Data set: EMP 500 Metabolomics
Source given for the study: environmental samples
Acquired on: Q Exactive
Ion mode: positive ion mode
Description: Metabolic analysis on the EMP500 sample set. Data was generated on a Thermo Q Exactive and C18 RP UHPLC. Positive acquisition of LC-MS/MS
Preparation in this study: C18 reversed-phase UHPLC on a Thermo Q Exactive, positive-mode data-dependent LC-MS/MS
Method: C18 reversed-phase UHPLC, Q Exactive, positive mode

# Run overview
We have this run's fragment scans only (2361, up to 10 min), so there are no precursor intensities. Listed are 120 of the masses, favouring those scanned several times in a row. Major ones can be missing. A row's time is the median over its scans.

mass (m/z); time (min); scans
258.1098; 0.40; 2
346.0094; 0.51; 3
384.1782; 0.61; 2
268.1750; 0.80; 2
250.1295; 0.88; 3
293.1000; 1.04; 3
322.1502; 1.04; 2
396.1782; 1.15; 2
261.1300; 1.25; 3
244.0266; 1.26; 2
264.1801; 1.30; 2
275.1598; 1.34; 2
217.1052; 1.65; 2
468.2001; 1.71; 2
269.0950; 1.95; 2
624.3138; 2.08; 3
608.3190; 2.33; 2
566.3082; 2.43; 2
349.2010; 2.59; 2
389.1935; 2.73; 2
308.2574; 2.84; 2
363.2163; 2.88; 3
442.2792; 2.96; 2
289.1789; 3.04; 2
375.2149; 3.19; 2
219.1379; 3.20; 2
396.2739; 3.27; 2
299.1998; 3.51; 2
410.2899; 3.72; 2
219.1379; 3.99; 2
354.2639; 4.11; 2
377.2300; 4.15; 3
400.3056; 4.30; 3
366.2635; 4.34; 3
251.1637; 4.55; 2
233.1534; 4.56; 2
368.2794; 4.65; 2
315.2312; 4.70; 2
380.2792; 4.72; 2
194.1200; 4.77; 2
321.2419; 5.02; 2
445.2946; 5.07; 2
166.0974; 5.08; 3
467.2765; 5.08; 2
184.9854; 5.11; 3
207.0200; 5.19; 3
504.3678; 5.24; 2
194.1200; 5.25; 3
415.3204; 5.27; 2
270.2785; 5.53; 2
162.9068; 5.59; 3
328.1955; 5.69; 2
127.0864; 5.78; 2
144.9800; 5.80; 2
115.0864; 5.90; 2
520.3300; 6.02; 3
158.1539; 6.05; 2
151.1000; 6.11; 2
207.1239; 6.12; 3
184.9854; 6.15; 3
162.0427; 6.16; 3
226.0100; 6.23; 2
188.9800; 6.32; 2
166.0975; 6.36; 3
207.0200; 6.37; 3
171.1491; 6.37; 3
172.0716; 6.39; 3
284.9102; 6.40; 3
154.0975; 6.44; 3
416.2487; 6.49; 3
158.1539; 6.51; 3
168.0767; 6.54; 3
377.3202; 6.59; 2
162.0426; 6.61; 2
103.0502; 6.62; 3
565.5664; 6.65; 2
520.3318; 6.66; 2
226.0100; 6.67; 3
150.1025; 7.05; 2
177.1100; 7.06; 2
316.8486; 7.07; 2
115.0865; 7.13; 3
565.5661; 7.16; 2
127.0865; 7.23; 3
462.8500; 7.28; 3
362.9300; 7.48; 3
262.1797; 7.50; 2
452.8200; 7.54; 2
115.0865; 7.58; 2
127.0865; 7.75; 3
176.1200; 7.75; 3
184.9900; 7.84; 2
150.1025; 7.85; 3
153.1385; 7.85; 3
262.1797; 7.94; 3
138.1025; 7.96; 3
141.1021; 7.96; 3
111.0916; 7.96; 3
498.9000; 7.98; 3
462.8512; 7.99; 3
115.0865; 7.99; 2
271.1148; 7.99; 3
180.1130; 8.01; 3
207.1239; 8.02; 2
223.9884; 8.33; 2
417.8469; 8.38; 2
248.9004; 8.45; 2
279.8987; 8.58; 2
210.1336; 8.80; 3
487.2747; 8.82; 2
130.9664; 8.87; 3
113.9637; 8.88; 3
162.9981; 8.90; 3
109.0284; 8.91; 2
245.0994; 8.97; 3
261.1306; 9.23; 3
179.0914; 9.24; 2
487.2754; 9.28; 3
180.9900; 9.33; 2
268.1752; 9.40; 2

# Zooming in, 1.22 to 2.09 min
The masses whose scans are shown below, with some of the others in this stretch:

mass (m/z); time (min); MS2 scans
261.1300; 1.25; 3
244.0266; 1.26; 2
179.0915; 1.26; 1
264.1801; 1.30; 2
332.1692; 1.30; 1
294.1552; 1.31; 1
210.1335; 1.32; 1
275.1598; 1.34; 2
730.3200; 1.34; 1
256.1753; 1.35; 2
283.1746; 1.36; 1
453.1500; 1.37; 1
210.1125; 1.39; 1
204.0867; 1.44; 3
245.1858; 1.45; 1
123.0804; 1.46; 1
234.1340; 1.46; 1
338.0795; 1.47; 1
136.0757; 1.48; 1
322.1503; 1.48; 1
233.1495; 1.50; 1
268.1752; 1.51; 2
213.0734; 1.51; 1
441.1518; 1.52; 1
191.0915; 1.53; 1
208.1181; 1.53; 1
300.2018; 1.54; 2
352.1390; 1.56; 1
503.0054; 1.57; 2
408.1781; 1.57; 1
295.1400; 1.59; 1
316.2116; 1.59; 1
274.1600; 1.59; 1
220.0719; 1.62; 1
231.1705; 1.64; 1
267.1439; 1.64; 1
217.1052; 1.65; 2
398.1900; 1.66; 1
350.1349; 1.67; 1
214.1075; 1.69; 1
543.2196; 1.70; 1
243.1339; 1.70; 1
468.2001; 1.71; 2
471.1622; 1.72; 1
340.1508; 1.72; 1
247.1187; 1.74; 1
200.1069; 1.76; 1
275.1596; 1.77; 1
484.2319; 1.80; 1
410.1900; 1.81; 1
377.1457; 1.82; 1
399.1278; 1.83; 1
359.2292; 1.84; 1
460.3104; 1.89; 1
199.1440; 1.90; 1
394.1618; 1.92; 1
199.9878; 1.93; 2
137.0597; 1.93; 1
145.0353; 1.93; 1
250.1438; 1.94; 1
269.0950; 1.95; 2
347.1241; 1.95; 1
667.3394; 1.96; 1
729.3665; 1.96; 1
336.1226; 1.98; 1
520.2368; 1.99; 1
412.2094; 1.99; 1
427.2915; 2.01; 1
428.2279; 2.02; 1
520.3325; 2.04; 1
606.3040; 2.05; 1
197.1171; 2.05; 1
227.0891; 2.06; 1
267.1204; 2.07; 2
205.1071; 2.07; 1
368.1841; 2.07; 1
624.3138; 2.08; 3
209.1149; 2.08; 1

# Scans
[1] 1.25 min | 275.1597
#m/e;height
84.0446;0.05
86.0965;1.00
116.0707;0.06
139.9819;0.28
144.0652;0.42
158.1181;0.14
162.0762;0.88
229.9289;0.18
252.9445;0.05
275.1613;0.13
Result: Likely formula C12H22N2O5 ([M+H]+, ion C12H23N2O5+). Estimated probability 0.96.
Annotated peaks: 84.0446 = C4H6NO+ | 86.0965 = C5H12N+ | 116.0707 = C5H10NO2+ | 144.0652 = C6H10NO3+ | 158.1181 = C8H16NO2+ | 162.0762 = C6H12NO4+ | 275.1613 = C12H23N2O5+ (precursor)
Possible structures for C12H22N2O5 [M+H]+ (probability): COC(=O)C(CCC(=O)O)NC(=O)C(N)CC(C)C (in silico): 0.11 | not listed: 0.89

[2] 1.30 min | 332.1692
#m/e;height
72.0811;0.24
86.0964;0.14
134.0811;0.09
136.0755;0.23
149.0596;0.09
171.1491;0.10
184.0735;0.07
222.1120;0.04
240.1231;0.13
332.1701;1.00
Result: Ion formula probably C15H26NO7+. This ion alone may not settle the call. Estimated probability 0.52.
Annotated peaks: 72.0811 = C4H10N+ | 86.0964 = C5H12N+ | 134.0811 = C5H12NO3+ | 136.0755 = C8H10NO+ | 149.0596 = C9H9O2+ | 222.1120 = C12H16NO3+ | 240.1231 = C12H18NO4+ (loss of C3H8O3) | 332.1701 = C15H26NO7+ (precursor)

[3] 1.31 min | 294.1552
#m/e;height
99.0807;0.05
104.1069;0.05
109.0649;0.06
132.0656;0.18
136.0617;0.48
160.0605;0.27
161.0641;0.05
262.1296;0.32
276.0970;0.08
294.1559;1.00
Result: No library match. No formula scored well. Losses from the precursor: CH4O to 262.1296. Fragments with one fitting formula: 132.0656 C5H10NO3+, 104.1069 C5H14NO+, 99.0807 C6H11O+.

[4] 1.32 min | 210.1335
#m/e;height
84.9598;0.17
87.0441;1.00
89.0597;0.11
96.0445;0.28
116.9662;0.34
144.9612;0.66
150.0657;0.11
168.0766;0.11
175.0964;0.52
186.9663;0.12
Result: Ion formula C8H20NO5+; adduct and structure open. Estimated probability 1.00.
Annotated peaks: 87.0441 = C4H7O2+ | 89.0597 = C4H9O2+ | 175.0964 = C8H15O4+ (loss of H2O + NH3)

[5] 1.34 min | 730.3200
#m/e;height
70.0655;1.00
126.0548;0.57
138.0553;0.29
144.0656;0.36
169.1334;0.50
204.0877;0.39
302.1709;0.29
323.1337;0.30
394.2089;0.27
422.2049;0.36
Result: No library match. No formula scored well. Fragments with one fitting formula: 144.0656 C6H10NO3+, 138.0553 C7H8NO2+, 70.0655 C4H8N+. Commonly read as 70.0655 (proline immonium), though other structures fit.

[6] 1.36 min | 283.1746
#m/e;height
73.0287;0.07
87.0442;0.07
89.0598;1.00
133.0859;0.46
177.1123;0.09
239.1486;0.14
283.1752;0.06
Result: [M+H]+, C12H26O7, OCCOCCOCCOCCOCCOCCO, Hexaethylene glycol [level 2].
Annotated peaks: 87.0442 = C4H7O2+ | 89.0598 = C4H9O2+ | 133.0859 = C6H13O3+ | 177.1123 = C8H17O4+ | 239.1486 = C10H23O6+ (loss of C2H4O) | 283.1752 = C12H27O7+ (precursor)

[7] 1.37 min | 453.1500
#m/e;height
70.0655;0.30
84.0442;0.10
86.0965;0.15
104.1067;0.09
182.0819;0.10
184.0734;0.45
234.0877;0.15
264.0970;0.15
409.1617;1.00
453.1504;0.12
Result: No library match. No formula scored well. Losses from the precursor: CO2 to 409.1617. Fragments with one fitting formula: 104.1067 C5H14NO+, 86.0965 C5H12N+, 84.0442 C4H6NO+, 70.0655 C4H8N+. Commonly read as 70.0655 (proline immonium), though other structures fit.

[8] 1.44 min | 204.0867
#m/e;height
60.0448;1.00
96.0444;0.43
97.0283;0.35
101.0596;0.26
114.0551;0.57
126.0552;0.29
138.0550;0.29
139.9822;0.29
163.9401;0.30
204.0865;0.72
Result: Ion formula C8H14NO5+; adduct and structure open. Estimated probability 0.99.
Annotated peaks: 60.0448 = C2H6NO+ | 96.0444 = C5H6NO+ | 97.0283 = C5H5O2+ | 101.0596 = C5H9O2+ | 114.0551 = C5H8NO2+ (loss of C3H6O3) | 126.0552 = C6H8NO2+ (loss of C2H6O3) | 138.0550 = C7H8NO2+ | 204.0865 = C8H14NO5+ (precursor)

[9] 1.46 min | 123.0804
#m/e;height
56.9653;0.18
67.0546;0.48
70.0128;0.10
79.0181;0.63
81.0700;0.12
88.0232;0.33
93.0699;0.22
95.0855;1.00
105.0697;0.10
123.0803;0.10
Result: Likely formula C8H10O ([M+H]+, ion C8H11O+). Estimated probability 0.85.
Annotated peaks: 67.0546 = C5H7+ (loss of C3H4O) | 79.0181 = C5H3O+ (loss of C3H8) | 81.0700 = C6H9+ (loss of C2H2O) | 93.0699 = C7H9+ (loss of CH2O) | 95.0855 = C7H11+ (loss of CO) | 105.0697 = C8H9+ (loss of H2O) | 123.0803 = C8H11O+ (precursor)

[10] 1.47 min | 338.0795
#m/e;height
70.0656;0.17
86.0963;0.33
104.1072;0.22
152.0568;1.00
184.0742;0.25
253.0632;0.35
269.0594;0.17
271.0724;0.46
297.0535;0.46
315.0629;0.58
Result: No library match. No formula scored well. Fragments with one fitting formula: 104.1072 C5H14NO+, 86.0963 C5H12N+, 70.0656 C4H8N+. Commonly read as 104.1072 (choline), 70.0656 (proline immonium), though other structures fit.

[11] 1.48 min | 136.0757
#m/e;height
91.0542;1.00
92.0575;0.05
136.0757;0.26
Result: Ion formula C8H10NO+; adduct and structure open. Estimated probability 0.99.
Annotated peaks: 91.0542 = C7H7+ (loss of CH3NO) | 136.0757 = C8H10NO+ (precursor)

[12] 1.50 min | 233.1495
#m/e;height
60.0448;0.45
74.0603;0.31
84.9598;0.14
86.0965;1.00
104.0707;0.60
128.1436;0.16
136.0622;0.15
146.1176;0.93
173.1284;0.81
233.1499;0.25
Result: Likely formula C10H20N2O4 ([M+H]+, ion C10H21N2O4+). Estimated probability 0.96. Likely class: Carboxylic acids and derivatives.
Annotated peaks: 60.0448 = C2H6NO+ | 74.0603 = C3H8NO+ | 86.0965 = C5H12N+ | 104.0707 = C4H10NO2+ | 128.1436 = C8H18N+ | 136.0622 = C7H8N2O+• | 146.1176 = C7H16NO2+ (loss of C3H5NO2) | 173.1284 = C8H17N2O2+ (loss of C2H4O2) | 233.1499 = C10H21N2O4+ (precursor)
Possible structures for C10H20N2O4 [M+H]+ (probability): COC(=O)C(CC(C)C)NC(=O)C(N)CO (in silico): 0.10 | CCC(C)C(NC(=O)C(N)CO)C(=O)OC (in silico): 0.04 | not listed: 0.86

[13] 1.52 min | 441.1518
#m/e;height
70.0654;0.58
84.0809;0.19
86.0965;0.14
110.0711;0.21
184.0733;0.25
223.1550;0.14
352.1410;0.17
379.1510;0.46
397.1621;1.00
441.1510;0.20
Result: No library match. Candidate ion formulas, none certain: C20H21N6O6+ 0.19. Losses from the precursor: CO2 to 397.1621. Fragments with one fitting formula: 110.0711 C5H8N3+, 86.0965 C5H12N+, 84.0809 C5H10N+, 70.0654 C4H8N+. Commonly read as 110.0711 (histidine immonium), 84.0809 (lysine or pipecolate immonium), 70.0654 (proline immonium), though other structures fit.

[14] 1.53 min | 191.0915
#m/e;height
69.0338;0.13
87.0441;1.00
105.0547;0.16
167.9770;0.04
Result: Likely formula C8H14O5 ([M+H]+, ion C8H15O5+). Estimated probability 0.96.
Annotated peaks: 69.0338 = C4H5O+ | 87.0441 = C4H7O2+ | 105.0547 = C4H9O3+ (loss of C4H6O2)
Possible structures for C8H14O5 [M+H]+ (probability): CC(O)CC(=O)OC(C)CC(=O)O: 0.20 | not listed: 0.80

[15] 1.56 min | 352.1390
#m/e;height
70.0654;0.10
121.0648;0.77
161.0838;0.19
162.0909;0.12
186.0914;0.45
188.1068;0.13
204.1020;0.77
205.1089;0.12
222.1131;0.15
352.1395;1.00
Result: Ion formula probably C17H22NO7+. Estimated probability 0.61.
Annotated peaks: 70.0654 = C4H8N+ | 121.0648 = C8H9O+ | 161.0838 = C10H11NO+• | 162.0909 = C10H12NO+ | 186.0914 = C12H12NO+ | 188.1068 = C12H14NO+ | 204.1020 = C12H14NO2+ | 205.1089 = C12H15NO2+• | 222.1131 = C12H16NO3+ | 352.1395 = C17H22NO7+ (precursor)

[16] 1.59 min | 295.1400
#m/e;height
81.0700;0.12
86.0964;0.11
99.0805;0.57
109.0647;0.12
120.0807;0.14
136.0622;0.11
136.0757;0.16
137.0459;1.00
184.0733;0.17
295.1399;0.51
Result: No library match. Candidate ion formulas, none certain: C13H19N4O4+ 0.37. Fragments with one fitting formula: 120.0807 C8H10N+, 86.0964 C5H12N+, 81.0700 C6H9+.

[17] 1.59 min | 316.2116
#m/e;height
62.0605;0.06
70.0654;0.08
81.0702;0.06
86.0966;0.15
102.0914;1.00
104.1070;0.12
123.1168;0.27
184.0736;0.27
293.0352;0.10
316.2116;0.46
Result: Likely formula C16H29NO5 ([M+H]+, ion C16H30NO5+). Estimated probability 0.93.
Annotated peaks: 62.0605 = C2H8NO+ | 70.0654 = C4H8N+ | 81.0702 = C6H9+ | 86.0966 = C5H12N+ | 102.0914 = C5H12NO+ | 104.1070 = C5H14NO+ | 123.1168 = C9H15+ | 316.2116 = C16H30NO5+ (precursor)
Possible structures for C16H29NO5 [M+H]+ (probability): COC(=O)CCC(=O)OCCN1C(C)(C)CC(O)CC1(C)C: 0.10 | CC1(C)CC(OC(=O)CCCC(=O)O)CC(C)(C)N1CCO (in silico): 0.04 | COC(=O)CCC(=O)OC1CC(C)(C)N(CCO)C(C)(C)C1 (in silico): 0.04 | not listed: 0.82

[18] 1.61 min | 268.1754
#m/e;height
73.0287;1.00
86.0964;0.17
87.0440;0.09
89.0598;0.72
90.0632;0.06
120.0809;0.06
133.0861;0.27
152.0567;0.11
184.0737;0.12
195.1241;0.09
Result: Likely formula C11H22O6 ([M+NH4]+, ion C11H26NO6+). Estimated probability 0.93.
Annotated peaks: 73.0287 = C3H5O2+ | 87.0440 = C4H7O2+ | 89.0598 = C4H9O2+ | 133.0861 = C6H13O3+
Possible structures for C11H22O6 [M+NH4]+ (probability): CCOCCOCCOCCOCCOC=O (in silico): 0.10 | 3-[2-[2-[2-(2-hydroxyethoxy)ethoxy]ethoxy]ethoxy]propanal, O=CCCOCCOCCOCCOCCO: 0.09 | 2-[2-[2-[2-(oxiran-2-ylmethoxy)ethoxy]ethoxy]ethoxy]ethanol, OCCOCCOCCOCCOCC1CO1: 0.04 | not listed: 0.77

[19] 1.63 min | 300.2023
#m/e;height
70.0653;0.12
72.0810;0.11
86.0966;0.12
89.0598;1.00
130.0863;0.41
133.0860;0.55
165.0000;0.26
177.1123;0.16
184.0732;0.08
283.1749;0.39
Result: Ion formula C12H30NO7+; adduct and structure open. Estimated probability 1.00.
Annotated peaks: 89.0598 = C4H9O2+ | 133.0860 = C6H13O3+ | 283.1749 = C12H27O7+ (loss of NH3)

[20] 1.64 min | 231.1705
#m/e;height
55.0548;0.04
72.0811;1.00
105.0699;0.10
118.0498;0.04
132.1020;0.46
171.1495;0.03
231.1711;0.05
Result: Likely formula C11H22N2O3 ([M+H]+, ion C11H23N2O3+). Estimated probability 0.97. Likely class: Carboxylic acids and derivatives.
Annotated peaks: 72.0811 = C4H10N+ | 105.0699 = C8H9+ | 132.1020 = C6H14NO2+ (loss of C5H9NO) | 231.1711 = C11H23N2O3+ (precursor)
Possible structures for C11H22N2O3 [M+H]+ (probability): Valylleucine, CC(C)CC(NC(=O)C(N)C(C)C)C(=O)O: 0.08 | ValylIsoleucine, CCC(C)C(NC(=O)C(N)C(C)C)C(=O)O: 0.05 | not listed: 0.87

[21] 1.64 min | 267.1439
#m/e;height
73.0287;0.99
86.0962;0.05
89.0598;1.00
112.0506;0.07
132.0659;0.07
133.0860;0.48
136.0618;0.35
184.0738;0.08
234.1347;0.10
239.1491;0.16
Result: Likely formula C11H22O7 ([M+H]+, ion C11H23O7+). Estimated probability 0.95.
Annotated peaks: 73.0287 = C3H5O2+ | 89.0598 = C4H9O2+ | 133.0860 = C6H13O3+ | 239.1491 = C10H23O6+ (loss of CO)
Possible structures for C11H22O7 [M+H]+ (probability): O=COCCOCCOCCOCCOCCO (in silico): 0.22 | not listed: 0.78

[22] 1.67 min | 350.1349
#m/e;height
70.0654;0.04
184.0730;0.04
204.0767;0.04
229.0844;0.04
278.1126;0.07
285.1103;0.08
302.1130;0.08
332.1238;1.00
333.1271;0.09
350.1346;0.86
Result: Ion formula probably C16H20N3O6+. Estimated probability 0.81.
Annotated peaks: 70.0654 = C4H8N+ | 278.1126 = C13H16N3O4+ (loss of C3H4O2) | 302.1130 = C15H16N3O4+ (loss of CH4O2) | 332.1238 = C16H18N3O5+ (loss of H2O) | 350.1346 = C16H20N3O6+ (precursor)

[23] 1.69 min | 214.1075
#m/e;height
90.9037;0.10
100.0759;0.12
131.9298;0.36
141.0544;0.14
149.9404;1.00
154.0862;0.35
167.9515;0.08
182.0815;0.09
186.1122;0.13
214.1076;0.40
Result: Ion formula probably C10H16NO4+.

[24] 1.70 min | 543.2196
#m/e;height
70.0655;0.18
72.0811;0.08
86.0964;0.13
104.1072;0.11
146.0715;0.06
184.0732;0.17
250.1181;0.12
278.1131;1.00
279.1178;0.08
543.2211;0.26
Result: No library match. No formula scored well. Fragments with one fitting formula: 104.1072 C5H14NO+, 86.0964 C5H12N+, 72.0811 C4H10N+, 70.0655 C4H8N+. Commonly read as 70.0655 (proline immonium), though other structures fit.

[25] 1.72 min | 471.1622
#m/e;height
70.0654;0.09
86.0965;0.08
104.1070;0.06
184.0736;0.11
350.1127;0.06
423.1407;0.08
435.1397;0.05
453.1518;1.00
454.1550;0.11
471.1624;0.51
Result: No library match. Candidate ion formulas, none certain: C20H27N2O11+ 0.18. Losses from the precursor: H2O to 453.1518. Fragments with one fitting formula: 104.1070 C5H14NO+, 86.0965 C5H12N+, 70.0654 C4H8N+.

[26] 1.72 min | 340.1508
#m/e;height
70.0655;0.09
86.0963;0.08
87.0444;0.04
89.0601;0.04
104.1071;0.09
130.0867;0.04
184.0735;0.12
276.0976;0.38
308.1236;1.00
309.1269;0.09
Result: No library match. No formula scored well. Fragments with one fitting formula: 104.1071 C5H14NO+, 86.0963 C5H12N+, 70.0655 C4H8N+.

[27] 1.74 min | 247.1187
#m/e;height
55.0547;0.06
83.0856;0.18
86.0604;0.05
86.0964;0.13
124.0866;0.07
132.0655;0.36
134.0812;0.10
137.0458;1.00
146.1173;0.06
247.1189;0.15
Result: Ion formula probably C12H15N4O2+. Estimated probability 0.52.
Annotated peaks: 55.0547 = C4H7+ | 83.0856 = C6H11+ | 86.0604 = C4H8NO+ | 124.0866 = C6H10N3+ | 137.0458 = C5H5N4O+ | 247.1189 = C12H15N4O2+ (precursor)

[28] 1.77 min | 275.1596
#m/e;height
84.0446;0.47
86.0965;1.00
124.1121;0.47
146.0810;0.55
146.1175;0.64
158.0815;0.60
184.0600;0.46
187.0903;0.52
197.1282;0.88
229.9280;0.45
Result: Ion formula probably C12H23N2O5+. Estimated probability 0.84.
Annotated peaks: 84.0446 = C4H6NO+ | 86.0965 = C5H12N+ | 124.1121 = C8H14N+ | 146.0810 = C6H12NO3+ | 146.1175 = C7H16NO2+ | 158.0815 = C7H12NO3+ | 197.1282 = C10H17N2O2+ (loss of C2H6O3)

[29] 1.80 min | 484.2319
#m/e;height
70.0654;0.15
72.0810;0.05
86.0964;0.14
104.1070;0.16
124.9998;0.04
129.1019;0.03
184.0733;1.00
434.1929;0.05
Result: Likely formula C20H38NO10P ([M+H]+, ion C20H39NO10P+). Estimated probability 0.94. Likely class: Glycerophospholipids.
Annotated peaks: 70.0654 = C4H8N+ | 72.0810 = C4H10N+ | 86.0964 = C5H12N+ | 104.1070 = C5H14NO+ | 184.0733 = C5H15NO4P+ | 434.1929 = C19H33NO8P+
Possible structures for C20H38NO10P [M+H]+ (probability): CCCCCC(=O)OCC(COP(=O)([O-])OCC[N+](C)(C)C)OC(=O)CCCCC(=O)O (in silico): 0.04 | CCCCCCC(=O)OCC(COP(=O)([O-])OCC[N+](C)(C)C)OC(=O)CCCC(=O)O (in silico): 0.04 | CCCCCC(=O)OC(COC(=O)CCCCC(=O)O)COP(=O)([O-])OCC[N+](C)(C)C (in silico): 0.03 | not listed: 0.89

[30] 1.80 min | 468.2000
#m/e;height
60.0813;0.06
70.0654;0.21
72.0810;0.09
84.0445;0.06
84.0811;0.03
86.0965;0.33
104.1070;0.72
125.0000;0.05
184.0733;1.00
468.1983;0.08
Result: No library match. No formula scored well. Fragments with one fitting formula: 104.1070 C5H14NO+, 86.0965 C5H12N+, 84.0445 C4H6NO+, 72.0810 C4H10N+, 70.0654 C4H8N+, 60.0813 C3H10N+. Commonly read as 104.1070 (choline), 70.0654 (proline immonium), though other structures fit.

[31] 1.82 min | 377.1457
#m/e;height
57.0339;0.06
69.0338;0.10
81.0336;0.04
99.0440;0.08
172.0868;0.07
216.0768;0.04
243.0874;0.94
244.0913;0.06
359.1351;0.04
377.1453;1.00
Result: [M+H]+ of Riboflavin (C17H20N4O6); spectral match. Cc1cc2nc3c(O)nc(=O)nc-3n(CC(O)C(O)C(O)CO)c2cc1C.
Annotated peaks: 57.0339 = C3H5O+ | 69.0338 = C4H5O+ | 81.0336 = C5H5O+ | 99.0440 = C5H7O2+ | 172.0868 = C10H10N3+ | 216.0768 = C11H10N3O2+ | 359.1351 = C17H19N4O5+ (loss of H2O) | 377.1453 = C17H21N4O6+ (precursor)

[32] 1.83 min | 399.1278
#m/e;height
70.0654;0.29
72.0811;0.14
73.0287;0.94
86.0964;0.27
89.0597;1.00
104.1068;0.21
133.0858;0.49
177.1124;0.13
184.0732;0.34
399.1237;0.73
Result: Appears at about the same time as scan 31, and the two masses fit one molecule, C17H20N4O6, as [M+H]+ there and [M+Na]+ here. Going by this scan only: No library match. No formula scored well. Fragments with one fitting formula: 104.1068 C5H14NO+, 89.0597 C4H9O2+, 86.0964 C5H12N+, 73.0287 C3H5O2+, 72.0811 C4H10N+, 70.0654 C4H8N+. Commonly read as 104.1068 (choline), 89.0597 (polyethylene glycol unit), 70.0654 (proline immonium), though other structures fit.

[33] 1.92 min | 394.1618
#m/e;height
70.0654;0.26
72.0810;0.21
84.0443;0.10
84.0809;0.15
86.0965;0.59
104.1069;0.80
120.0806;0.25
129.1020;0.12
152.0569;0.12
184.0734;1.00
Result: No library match. No formula scored well. Fragments with one fitting formula: 120.0806 C8H10N+, 104.1069 C5H14NO+, 86.0965 C5H12N+, 84.0809 C5H10N+, 84.0443 C4H6NO+, 72.0810 C4H10N+, 70.0654 C4H8N+. Commonly read as 120.0806 (phenylalanine immonium), 104.1069 (choline), 84.0809 (lysine or pipecolate immonium), though other structures fit.

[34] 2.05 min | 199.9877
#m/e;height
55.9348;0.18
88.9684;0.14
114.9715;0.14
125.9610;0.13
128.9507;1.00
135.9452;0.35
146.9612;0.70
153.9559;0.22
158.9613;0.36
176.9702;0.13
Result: Reads as inorganic or metal-containing ion. Estimated probability 0.80.

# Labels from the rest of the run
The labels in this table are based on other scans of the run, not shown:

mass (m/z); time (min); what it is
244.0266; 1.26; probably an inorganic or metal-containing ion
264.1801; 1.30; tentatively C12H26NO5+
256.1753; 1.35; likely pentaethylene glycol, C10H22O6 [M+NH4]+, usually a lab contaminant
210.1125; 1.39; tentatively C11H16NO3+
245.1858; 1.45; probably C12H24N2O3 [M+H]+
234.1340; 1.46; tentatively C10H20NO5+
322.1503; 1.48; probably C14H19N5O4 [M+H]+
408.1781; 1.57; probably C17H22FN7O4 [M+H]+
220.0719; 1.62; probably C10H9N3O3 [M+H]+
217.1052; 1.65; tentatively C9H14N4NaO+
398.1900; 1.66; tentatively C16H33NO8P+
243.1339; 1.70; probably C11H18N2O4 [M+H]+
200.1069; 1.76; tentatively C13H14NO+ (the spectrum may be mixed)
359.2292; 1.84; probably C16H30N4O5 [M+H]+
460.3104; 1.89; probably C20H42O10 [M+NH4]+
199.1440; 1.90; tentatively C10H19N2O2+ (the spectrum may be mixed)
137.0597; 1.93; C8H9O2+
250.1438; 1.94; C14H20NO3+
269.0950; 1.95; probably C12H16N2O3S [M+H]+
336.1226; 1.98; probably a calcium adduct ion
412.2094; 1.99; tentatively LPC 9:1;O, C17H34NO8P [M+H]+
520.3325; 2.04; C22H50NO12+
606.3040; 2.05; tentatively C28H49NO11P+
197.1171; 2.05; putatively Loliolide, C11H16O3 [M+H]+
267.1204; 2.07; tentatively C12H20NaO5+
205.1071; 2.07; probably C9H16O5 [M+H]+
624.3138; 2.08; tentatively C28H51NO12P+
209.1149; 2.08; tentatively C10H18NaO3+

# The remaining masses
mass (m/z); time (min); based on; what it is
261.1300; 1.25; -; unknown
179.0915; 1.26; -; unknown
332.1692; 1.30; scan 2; tentatively C15H26NO7+
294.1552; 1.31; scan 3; unknown
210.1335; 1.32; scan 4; C8H20NO5+
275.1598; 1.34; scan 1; probably C12H22N2O5 [M+H]+
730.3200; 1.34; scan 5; unknown
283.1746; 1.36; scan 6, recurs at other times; putatively Hexaethylene glycol, C12H26O7 [M+H]+, usually a lab contaminant (perhaps background, or a peak's tail)
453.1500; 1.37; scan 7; unknown
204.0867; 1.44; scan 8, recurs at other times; C8H14NO5+ (perhaps background, or a peak's tail)
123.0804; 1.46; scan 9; probably C8H10O [M+H]+
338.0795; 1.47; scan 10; unknown
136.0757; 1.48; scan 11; C8H10NO+
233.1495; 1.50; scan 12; probably C10H20N2O4 [M+H]+
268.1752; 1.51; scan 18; probably C11H22O6 [M+NH4]+
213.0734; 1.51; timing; probably [M+Na]+ of the molecule that gives 191.0915 (C8H14O5)
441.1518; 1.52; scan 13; unknown
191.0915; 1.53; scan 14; probably C8H14O5 [M+H]+
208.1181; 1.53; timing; probably [M+NH4]+ of the molecule that gives 191.0915 (C8H14O5)
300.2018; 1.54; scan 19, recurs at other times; C12H30NO7+ (perhaps background, or a peak's tail)
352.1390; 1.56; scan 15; tentatively C17H22NO7+
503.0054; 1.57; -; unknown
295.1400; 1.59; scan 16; unknown
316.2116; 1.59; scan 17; probably C16H29NO5 [M+H]+
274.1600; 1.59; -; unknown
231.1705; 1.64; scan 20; probably C11H22N2O3 [M+H]+
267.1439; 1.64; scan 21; probably C11H22O7 [M+H]+
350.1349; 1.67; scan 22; tentatively C16H20N3O6+
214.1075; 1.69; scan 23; tentatively C10H16NO4+
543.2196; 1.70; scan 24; unknown
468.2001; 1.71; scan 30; unknown
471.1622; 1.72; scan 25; unknown
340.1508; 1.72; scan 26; unknown
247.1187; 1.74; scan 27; tentatively C12H15N4O2+
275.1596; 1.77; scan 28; tentatively C12H23N2O5+
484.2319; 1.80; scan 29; probably C20H38NO10P [M+H]+
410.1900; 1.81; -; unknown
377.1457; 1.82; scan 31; putatively Riboflavin, C17H20N4O6 [M+H]+
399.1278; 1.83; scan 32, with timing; probably [M+Na]+ of the molecule that gives 377.1457 (putatively Riboflavin)
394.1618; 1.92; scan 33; unknown
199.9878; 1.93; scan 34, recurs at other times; probably an inorganic or metal-containing ion (perhaps background, or a peak's tail)
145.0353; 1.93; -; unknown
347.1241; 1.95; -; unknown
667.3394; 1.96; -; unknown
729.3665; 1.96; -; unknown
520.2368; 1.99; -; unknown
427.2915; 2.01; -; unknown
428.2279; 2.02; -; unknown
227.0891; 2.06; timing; probably [M+Na]+ of the molecule that gives 205.1071 (C9H16O5)
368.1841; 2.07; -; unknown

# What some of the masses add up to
- At 1.53 min, 3 masses probably come from one molecule, C8H14O5: 191.0915 [M+H]+, 213.0734 [M+Na]+ and 208.1181 [M+NH4]+.
- At 1.82 min, 2 masses probably come from one molecule, putatively Riboflavin (C17H20N4O6): 377.1457 [M+H]+ and 399.1278 [M+Na]+.
- At 2.07 min, 2 masses probably come from one molecule, C9H16O5: 205.1071 [M+H]+ and 227.0891 [M+Na]+.